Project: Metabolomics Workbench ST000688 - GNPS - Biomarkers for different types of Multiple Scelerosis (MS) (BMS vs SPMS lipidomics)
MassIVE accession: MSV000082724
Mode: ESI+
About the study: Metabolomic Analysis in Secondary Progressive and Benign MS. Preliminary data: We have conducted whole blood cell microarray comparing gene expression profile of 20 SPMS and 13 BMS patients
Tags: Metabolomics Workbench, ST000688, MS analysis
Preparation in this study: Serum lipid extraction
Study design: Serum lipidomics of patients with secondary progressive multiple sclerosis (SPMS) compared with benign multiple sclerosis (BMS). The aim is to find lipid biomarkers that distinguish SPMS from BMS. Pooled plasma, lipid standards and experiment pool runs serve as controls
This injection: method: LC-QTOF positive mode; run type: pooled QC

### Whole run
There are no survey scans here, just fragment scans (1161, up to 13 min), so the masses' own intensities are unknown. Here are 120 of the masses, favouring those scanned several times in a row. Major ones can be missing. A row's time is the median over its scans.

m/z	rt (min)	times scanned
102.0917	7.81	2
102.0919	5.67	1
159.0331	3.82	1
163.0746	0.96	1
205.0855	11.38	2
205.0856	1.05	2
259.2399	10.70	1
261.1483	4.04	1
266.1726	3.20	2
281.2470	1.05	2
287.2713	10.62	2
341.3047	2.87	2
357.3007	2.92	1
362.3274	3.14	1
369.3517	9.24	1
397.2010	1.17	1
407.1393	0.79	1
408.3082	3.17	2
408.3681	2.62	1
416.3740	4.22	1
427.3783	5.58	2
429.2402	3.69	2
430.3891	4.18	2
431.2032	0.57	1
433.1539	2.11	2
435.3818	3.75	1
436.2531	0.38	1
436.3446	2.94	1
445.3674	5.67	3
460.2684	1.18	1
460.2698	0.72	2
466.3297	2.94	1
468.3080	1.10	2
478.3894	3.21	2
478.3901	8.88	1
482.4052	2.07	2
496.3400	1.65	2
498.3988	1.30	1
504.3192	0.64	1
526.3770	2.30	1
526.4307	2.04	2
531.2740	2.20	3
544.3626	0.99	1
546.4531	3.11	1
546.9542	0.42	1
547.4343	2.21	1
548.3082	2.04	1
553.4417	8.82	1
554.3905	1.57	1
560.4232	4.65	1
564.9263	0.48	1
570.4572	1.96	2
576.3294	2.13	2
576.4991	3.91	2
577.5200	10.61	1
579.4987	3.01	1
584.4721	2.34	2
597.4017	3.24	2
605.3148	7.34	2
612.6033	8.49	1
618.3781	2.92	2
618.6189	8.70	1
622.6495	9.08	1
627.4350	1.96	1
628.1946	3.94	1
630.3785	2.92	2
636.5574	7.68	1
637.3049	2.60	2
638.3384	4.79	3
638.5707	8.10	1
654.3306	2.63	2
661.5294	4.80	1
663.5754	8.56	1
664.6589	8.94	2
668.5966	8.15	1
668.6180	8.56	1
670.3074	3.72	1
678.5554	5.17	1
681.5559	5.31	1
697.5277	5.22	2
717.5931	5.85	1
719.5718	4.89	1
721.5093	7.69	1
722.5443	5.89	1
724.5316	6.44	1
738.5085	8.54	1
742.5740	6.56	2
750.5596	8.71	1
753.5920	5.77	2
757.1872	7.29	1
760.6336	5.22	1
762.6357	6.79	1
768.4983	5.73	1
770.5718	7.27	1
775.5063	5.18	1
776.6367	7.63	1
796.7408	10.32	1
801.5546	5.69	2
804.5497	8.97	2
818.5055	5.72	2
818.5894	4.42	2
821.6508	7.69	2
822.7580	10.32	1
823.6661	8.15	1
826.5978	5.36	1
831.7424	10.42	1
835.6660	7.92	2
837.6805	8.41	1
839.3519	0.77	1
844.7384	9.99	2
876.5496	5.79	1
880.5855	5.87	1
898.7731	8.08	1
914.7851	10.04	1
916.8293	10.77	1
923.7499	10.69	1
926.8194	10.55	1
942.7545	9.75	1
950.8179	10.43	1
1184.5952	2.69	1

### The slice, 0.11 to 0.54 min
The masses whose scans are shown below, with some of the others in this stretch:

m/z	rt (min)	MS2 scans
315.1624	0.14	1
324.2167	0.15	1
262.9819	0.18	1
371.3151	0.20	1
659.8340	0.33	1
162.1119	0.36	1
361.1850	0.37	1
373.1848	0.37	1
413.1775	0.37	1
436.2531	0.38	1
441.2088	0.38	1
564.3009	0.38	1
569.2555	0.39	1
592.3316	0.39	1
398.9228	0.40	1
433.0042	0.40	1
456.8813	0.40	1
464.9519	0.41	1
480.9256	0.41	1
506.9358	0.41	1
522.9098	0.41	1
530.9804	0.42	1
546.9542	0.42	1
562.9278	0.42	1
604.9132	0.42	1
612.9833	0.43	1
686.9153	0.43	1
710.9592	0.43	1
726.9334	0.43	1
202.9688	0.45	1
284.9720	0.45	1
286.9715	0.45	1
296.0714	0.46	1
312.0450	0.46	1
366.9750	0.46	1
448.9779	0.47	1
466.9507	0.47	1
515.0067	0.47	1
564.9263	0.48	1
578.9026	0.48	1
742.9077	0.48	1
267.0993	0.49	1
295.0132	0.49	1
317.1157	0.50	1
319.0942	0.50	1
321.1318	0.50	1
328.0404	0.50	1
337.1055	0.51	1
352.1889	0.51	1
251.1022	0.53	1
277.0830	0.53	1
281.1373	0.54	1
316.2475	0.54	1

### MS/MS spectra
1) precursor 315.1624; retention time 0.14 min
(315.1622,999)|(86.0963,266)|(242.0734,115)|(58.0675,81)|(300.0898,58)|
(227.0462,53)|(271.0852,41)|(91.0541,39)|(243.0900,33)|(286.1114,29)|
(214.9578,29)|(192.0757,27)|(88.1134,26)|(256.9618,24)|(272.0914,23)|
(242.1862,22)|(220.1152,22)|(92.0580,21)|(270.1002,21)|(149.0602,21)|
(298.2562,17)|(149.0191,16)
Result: [M+H]+ of C19H23ClN2; best candidate, uncertain: Clomipramine, CN(C)CCCN1c2ccccc2CCc2ccc(Cl)cc21. Likely class: Benzazepines.
Annotated peaks: 86.0963 C5H12N+; 91.0541 C7H7+; 242.0734 C15H13ClN+; 315.1622 C19H24ClN2+ precursor
Ranked candidates for C19H23ClN2 [M+H]+: Clomipramine, CN(C)CCCN1c2ccccc2CCc2ccc(Cl)cc21 58%; CN(C)CCCN1C2=CC(Cl)=CCC2=CCc2ccccc21 4%; CN(C)CCCN1c2ccccc2CCc2cc(Cl)ccc21 3%; other 35%

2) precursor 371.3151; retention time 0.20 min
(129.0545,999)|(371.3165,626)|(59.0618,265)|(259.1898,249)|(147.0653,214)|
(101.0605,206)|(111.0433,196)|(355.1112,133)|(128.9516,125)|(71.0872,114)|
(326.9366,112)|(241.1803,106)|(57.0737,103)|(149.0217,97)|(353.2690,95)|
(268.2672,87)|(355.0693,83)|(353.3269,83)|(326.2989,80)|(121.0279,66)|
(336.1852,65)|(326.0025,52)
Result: Composition C22H43O4+; not identified further.
Annotated peaks: 101.0605 C5H9O2+; 111.0433 C6H7O2+; 129.0545 C6H9O3+; 147.0653 C6H11O4+; 241.1803 C14H25O3+; 259.1898 C14H27O4+; 371.3165 C22H43O4+ precursor

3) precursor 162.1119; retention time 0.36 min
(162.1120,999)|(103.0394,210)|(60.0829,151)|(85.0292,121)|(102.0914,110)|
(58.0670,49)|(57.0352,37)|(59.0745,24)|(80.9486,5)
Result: Composition C7H16NO3+; not identified further. Likely class: Organonitrogen compounds.
Annotated peaks: 85.0292 C4H5O2+; 102.0914 C5H12NO+; 103.0394 C4H7O3+; 162.1120 C7H16NO3+ precursor

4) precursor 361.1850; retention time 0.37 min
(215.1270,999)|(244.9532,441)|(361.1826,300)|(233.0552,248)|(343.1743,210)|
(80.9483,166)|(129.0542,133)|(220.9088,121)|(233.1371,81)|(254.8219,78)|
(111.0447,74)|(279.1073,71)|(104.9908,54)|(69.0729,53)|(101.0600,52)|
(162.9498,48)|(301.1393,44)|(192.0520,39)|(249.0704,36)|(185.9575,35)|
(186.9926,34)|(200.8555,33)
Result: Tentative composition C17H29O8+.
Annotated peaks: 101.0600 C5H9O2+; 111.0447 C6H7O2+; 129.0542 C6H9O3+; 215.1270 C11H19O4+; 233.1371 C11H21O5+; 279.1073 C11H19O8+; 343.1743 C17H27O7+; 361.1826 C17H29O8+ precursor
Ranked candidates for C17H28O8 [M+H]+: CC(C)(COC(=O)CCCCC(=O)O)COC(=O)CCCCC(=O)O 26%; 6-[5-(5-carboxypentanoyloxy)pentoxy]-6-oxohexanoic acid, O=C(O)CCCCC(=O)OCCCCCOC(=O)CCCCC(=O)O 9%; 6-[2-(5-carboxypentanoyloxy)pentoxy]-6-oxohexanoic acid, CCCC(COC(=O)CCCCC(=O)O)OC(=O)CCCCC(=O)O 6%; 6-[3-(5-carboxypentanoyloxy)pentoxy]-6-oxohexanoic acid, CCC(CCOC(=O)CCCCC(=O)O)OC(=O)CCCCC(=O)O 5%; other 54%

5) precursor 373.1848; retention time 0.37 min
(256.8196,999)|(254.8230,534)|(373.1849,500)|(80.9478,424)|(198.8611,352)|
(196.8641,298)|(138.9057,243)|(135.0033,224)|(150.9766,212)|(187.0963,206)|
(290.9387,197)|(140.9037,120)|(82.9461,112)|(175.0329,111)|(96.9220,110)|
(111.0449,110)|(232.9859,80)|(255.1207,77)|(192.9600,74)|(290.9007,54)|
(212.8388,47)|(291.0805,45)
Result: Composition C18H29O8+; not identified further. This scan alone may not settle the call. Much of the strong signal is not assigned to this ion.

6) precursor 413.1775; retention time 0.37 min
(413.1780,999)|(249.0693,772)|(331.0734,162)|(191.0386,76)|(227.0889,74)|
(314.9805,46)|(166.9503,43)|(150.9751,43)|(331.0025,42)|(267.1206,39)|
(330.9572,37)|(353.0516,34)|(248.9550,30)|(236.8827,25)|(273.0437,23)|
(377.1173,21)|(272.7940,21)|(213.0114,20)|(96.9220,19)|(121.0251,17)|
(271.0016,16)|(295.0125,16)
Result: Tentative composition C18H30NaO9+. This ion alone may not settle the call.

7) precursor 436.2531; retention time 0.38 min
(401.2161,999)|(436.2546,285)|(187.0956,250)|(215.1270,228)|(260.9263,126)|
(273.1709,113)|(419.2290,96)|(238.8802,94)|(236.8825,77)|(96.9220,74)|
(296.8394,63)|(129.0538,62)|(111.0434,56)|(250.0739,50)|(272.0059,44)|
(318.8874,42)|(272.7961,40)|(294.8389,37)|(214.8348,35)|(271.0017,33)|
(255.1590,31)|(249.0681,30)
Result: Neutral losses: H2O + NH3 to 401.2161. Ranked ion formulas (unconfirmed): C20H38NO9+, score 0.62; C24H38NO4S+, score 0.16. The first would be C20H34O9 as [M+NH4]+. Assuming C20H38NO9+: assigned product ions: 419.2290 C20H35O9+, 401.2161 C20H33O8+, 273.1709 C14H25O5+, 215.1270 C11H19O4+, 187.0956 C9H15O4+, 129.0538 C6H9O3+, 111.0434 C6H7O2+. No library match.

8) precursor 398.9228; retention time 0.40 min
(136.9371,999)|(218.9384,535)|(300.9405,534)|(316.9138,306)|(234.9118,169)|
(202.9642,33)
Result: Reads as inorganic or metal-containing ion.

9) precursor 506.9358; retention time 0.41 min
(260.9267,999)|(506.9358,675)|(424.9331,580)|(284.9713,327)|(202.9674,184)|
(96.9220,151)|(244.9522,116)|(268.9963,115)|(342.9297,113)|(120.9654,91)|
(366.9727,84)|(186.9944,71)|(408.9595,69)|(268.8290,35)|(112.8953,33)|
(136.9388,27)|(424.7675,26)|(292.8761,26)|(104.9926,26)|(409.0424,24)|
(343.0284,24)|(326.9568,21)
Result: Reads as inorganic or metal-containing ion.

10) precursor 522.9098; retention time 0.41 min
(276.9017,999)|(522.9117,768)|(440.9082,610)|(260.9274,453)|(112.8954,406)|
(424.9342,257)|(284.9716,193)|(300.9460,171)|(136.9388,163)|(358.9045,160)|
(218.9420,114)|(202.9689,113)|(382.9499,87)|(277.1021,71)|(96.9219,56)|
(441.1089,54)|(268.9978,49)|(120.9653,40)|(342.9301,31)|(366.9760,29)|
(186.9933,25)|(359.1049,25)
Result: Reads as inorganic or metal-containing ion.

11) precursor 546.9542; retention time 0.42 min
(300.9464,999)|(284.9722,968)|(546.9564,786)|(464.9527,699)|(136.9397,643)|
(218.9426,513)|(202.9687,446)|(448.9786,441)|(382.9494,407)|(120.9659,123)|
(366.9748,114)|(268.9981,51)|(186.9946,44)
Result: Reads as inorganic or metal-containing ion.

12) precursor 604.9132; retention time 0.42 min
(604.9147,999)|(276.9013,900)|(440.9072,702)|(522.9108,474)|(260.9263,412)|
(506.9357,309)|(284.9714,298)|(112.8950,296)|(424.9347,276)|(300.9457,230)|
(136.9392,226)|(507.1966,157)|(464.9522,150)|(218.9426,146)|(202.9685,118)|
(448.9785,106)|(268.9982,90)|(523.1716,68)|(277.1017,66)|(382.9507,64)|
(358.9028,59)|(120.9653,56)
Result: Reads as inorganic or metal-containing ion.

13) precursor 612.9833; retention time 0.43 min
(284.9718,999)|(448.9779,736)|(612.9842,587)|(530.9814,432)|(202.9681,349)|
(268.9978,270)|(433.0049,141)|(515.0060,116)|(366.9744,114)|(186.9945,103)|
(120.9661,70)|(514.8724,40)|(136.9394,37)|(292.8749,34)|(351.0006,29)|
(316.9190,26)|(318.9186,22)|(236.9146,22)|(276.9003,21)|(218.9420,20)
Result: Reads as inorganic or metal-containing ion.

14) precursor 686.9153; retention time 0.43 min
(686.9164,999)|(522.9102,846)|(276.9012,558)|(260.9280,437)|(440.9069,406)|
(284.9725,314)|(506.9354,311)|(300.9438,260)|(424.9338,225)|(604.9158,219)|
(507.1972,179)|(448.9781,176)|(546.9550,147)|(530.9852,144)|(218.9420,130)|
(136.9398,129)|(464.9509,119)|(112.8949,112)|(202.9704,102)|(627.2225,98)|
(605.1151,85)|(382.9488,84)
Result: Reads as inorganic or metal-containing ion. This scan alone may not settle the call.

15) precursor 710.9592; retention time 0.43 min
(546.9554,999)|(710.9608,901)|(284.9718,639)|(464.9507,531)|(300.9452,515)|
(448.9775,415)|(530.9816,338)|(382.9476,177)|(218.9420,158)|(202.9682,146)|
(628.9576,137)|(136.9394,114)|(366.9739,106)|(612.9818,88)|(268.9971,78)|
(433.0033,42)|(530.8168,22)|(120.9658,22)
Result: Likely salt cluster ion: C14H24O18PNa7K+.

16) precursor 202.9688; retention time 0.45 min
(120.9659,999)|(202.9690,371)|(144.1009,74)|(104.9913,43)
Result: Likely salt cluster ion: C2H6O6PNa2+.

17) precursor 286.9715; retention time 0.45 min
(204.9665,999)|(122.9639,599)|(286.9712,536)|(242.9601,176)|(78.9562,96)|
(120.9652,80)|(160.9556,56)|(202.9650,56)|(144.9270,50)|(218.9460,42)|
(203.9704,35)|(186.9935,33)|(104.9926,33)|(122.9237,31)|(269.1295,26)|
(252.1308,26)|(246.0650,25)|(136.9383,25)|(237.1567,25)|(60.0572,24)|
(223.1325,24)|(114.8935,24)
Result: Reads as inorganic or metal-containing ion.

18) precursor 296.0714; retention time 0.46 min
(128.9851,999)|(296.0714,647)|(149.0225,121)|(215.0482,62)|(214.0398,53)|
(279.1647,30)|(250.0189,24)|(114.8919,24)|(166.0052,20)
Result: Reads as metal adduct ion.

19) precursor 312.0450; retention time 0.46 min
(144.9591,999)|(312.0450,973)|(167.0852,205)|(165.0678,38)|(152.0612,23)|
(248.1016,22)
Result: Ranked ion formulas (unconfirmed): C13H15NO4PS+, score 0.58. The first would be C13H14NO4PS as [M+H]+. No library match.

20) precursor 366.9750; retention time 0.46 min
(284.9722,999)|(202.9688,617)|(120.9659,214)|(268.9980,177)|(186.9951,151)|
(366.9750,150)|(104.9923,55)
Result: Reads as inorganic or metal-containing ion.

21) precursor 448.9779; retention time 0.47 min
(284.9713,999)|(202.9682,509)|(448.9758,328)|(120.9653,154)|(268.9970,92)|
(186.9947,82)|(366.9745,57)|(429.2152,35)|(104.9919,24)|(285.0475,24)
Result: Reads as inorganic or metal-containing ion.

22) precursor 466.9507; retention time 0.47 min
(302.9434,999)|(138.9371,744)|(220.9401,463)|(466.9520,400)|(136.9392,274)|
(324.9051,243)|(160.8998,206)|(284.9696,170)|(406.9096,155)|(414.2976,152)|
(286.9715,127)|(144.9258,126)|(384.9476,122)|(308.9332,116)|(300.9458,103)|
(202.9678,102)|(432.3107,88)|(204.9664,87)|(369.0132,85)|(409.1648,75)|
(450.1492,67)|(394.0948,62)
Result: Reads as inorganic or metal-containing ion.

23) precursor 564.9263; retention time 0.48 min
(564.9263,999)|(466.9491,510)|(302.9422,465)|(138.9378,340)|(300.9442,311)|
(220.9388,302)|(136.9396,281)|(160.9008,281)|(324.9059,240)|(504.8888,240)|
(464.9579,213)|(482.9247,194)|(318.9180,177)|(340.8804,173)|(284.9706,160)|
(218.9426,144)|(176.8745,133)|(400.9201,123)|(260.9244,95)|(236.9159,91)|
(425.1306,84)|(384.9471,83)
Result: Reads as inorganic or metal-containing ion.

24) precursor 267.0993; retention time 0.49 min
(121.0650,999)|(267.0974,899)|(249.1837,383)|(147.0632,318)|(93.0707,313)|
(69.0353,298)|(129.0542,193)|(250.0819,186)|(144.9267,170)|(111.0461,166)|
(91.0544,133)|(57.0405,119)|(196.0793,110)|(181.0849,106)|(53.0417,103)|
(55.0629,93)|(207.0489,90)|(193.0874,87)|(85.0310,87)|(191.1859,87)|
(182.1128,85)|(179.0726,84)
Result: Low-mass fragments fit 121.0650 C8H9O+, 93.0707 C7H9+, 91.0544 C7H7+. Formula: undetermined. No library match.

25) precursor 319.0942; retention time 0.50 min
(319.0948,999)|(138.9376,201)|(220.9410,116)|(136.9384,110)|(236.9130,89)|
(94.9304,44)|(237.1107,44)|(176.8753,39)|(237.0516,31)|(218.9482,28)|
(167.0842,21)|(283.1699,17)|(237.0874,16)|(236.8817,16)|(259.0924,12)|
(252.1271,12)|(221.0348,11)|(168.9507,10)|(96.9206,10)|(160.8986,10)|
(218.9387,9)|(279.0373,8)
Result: Composition C15H20KO5+; not identified further. This ion alone may not settle the call.

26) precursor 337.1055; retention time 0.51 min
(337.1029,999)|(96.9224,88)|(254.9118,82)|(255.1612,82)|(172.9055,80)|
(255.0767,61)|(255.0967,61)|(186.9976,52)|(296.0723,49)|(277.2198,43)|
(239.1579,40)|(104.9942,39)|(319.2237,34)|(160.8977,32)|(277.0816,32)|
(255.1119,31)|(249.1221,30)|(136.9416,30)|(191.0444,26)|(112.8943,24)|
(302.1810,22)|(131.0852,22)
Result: Tentative composition C18H18NaO5+. This ion alone may not settle the call.

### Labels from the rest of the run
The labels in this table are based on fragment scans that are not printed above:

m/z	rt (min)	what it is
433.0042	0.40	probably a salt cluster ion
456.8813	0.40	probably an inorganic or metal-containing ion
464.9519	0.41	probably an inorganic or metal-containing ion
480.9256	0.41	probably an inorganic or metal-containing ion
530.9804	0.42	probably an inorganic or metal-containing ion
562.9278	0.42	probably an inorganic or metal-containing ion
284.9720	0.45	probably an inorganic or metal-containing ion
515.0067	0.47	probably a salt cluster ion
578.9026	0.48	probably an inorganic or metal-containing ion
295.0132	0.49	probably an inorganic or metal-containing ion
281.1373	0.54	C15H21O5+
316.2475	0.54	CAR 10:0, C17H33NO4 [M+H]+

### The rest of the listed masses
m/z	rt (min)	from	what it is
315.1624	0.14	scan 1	tentatively Clomipramine, C19H23ClN2 [M+H]+
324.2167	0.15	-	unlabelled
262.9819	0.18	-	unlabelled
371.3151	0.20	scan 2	C22H43O4+
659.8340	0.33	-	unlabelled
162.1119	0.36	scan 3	C7H16NO3+
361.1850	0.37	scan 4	tentatively C17H29O8+
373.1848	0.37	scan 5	probably C18H29O8+ (the spectrum may be mixed)
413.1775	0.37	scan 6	tentatively C18H30NaO9+
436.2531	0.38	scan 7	unlabelled
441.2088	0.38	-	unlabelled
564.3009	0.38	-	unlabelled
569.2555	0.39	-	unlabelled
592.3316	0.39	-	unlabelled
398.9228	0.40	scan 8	probably an inorganic or metal-containing ion
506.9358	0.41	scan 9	probably an inorganic or metal-containing ion
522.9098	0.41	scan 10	probably an inorganic or metal-containing ion
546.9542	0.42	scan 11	probably an inorganic or metal-containing ion
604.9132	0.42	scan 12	probably an inorganic or metal-containing ion
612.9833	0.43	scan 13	probably an inorganic or metal-containing ion
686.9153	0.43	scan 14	probably an inorganic or metal-containing ion
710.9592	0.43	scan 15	probably a salt cluster ion
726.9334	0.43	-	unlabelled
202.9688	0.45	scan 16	probably a salt cluster ion
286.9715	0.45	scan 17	probably an inorganic or metal-containing ion
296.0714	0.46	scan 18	probably a metal adduct ion
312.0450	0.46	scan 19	unlabelled
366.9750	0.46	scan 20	probably an inorganic or metal-containing ion
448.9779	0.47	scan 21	probably an inorganic or metal-containing ion
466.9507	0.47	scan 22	probably an inorganic or metal-containing ion
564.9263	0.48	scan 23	probably an inorganic or metal-containing ion
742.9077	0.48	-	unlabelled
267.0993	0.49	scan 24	unlabelled
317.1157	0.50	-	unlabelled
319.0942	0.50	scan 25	probably C15H20KO5+
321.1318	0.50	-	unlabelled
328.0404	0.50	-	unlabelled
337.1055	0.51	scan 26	tentatively C18H18NaO5+
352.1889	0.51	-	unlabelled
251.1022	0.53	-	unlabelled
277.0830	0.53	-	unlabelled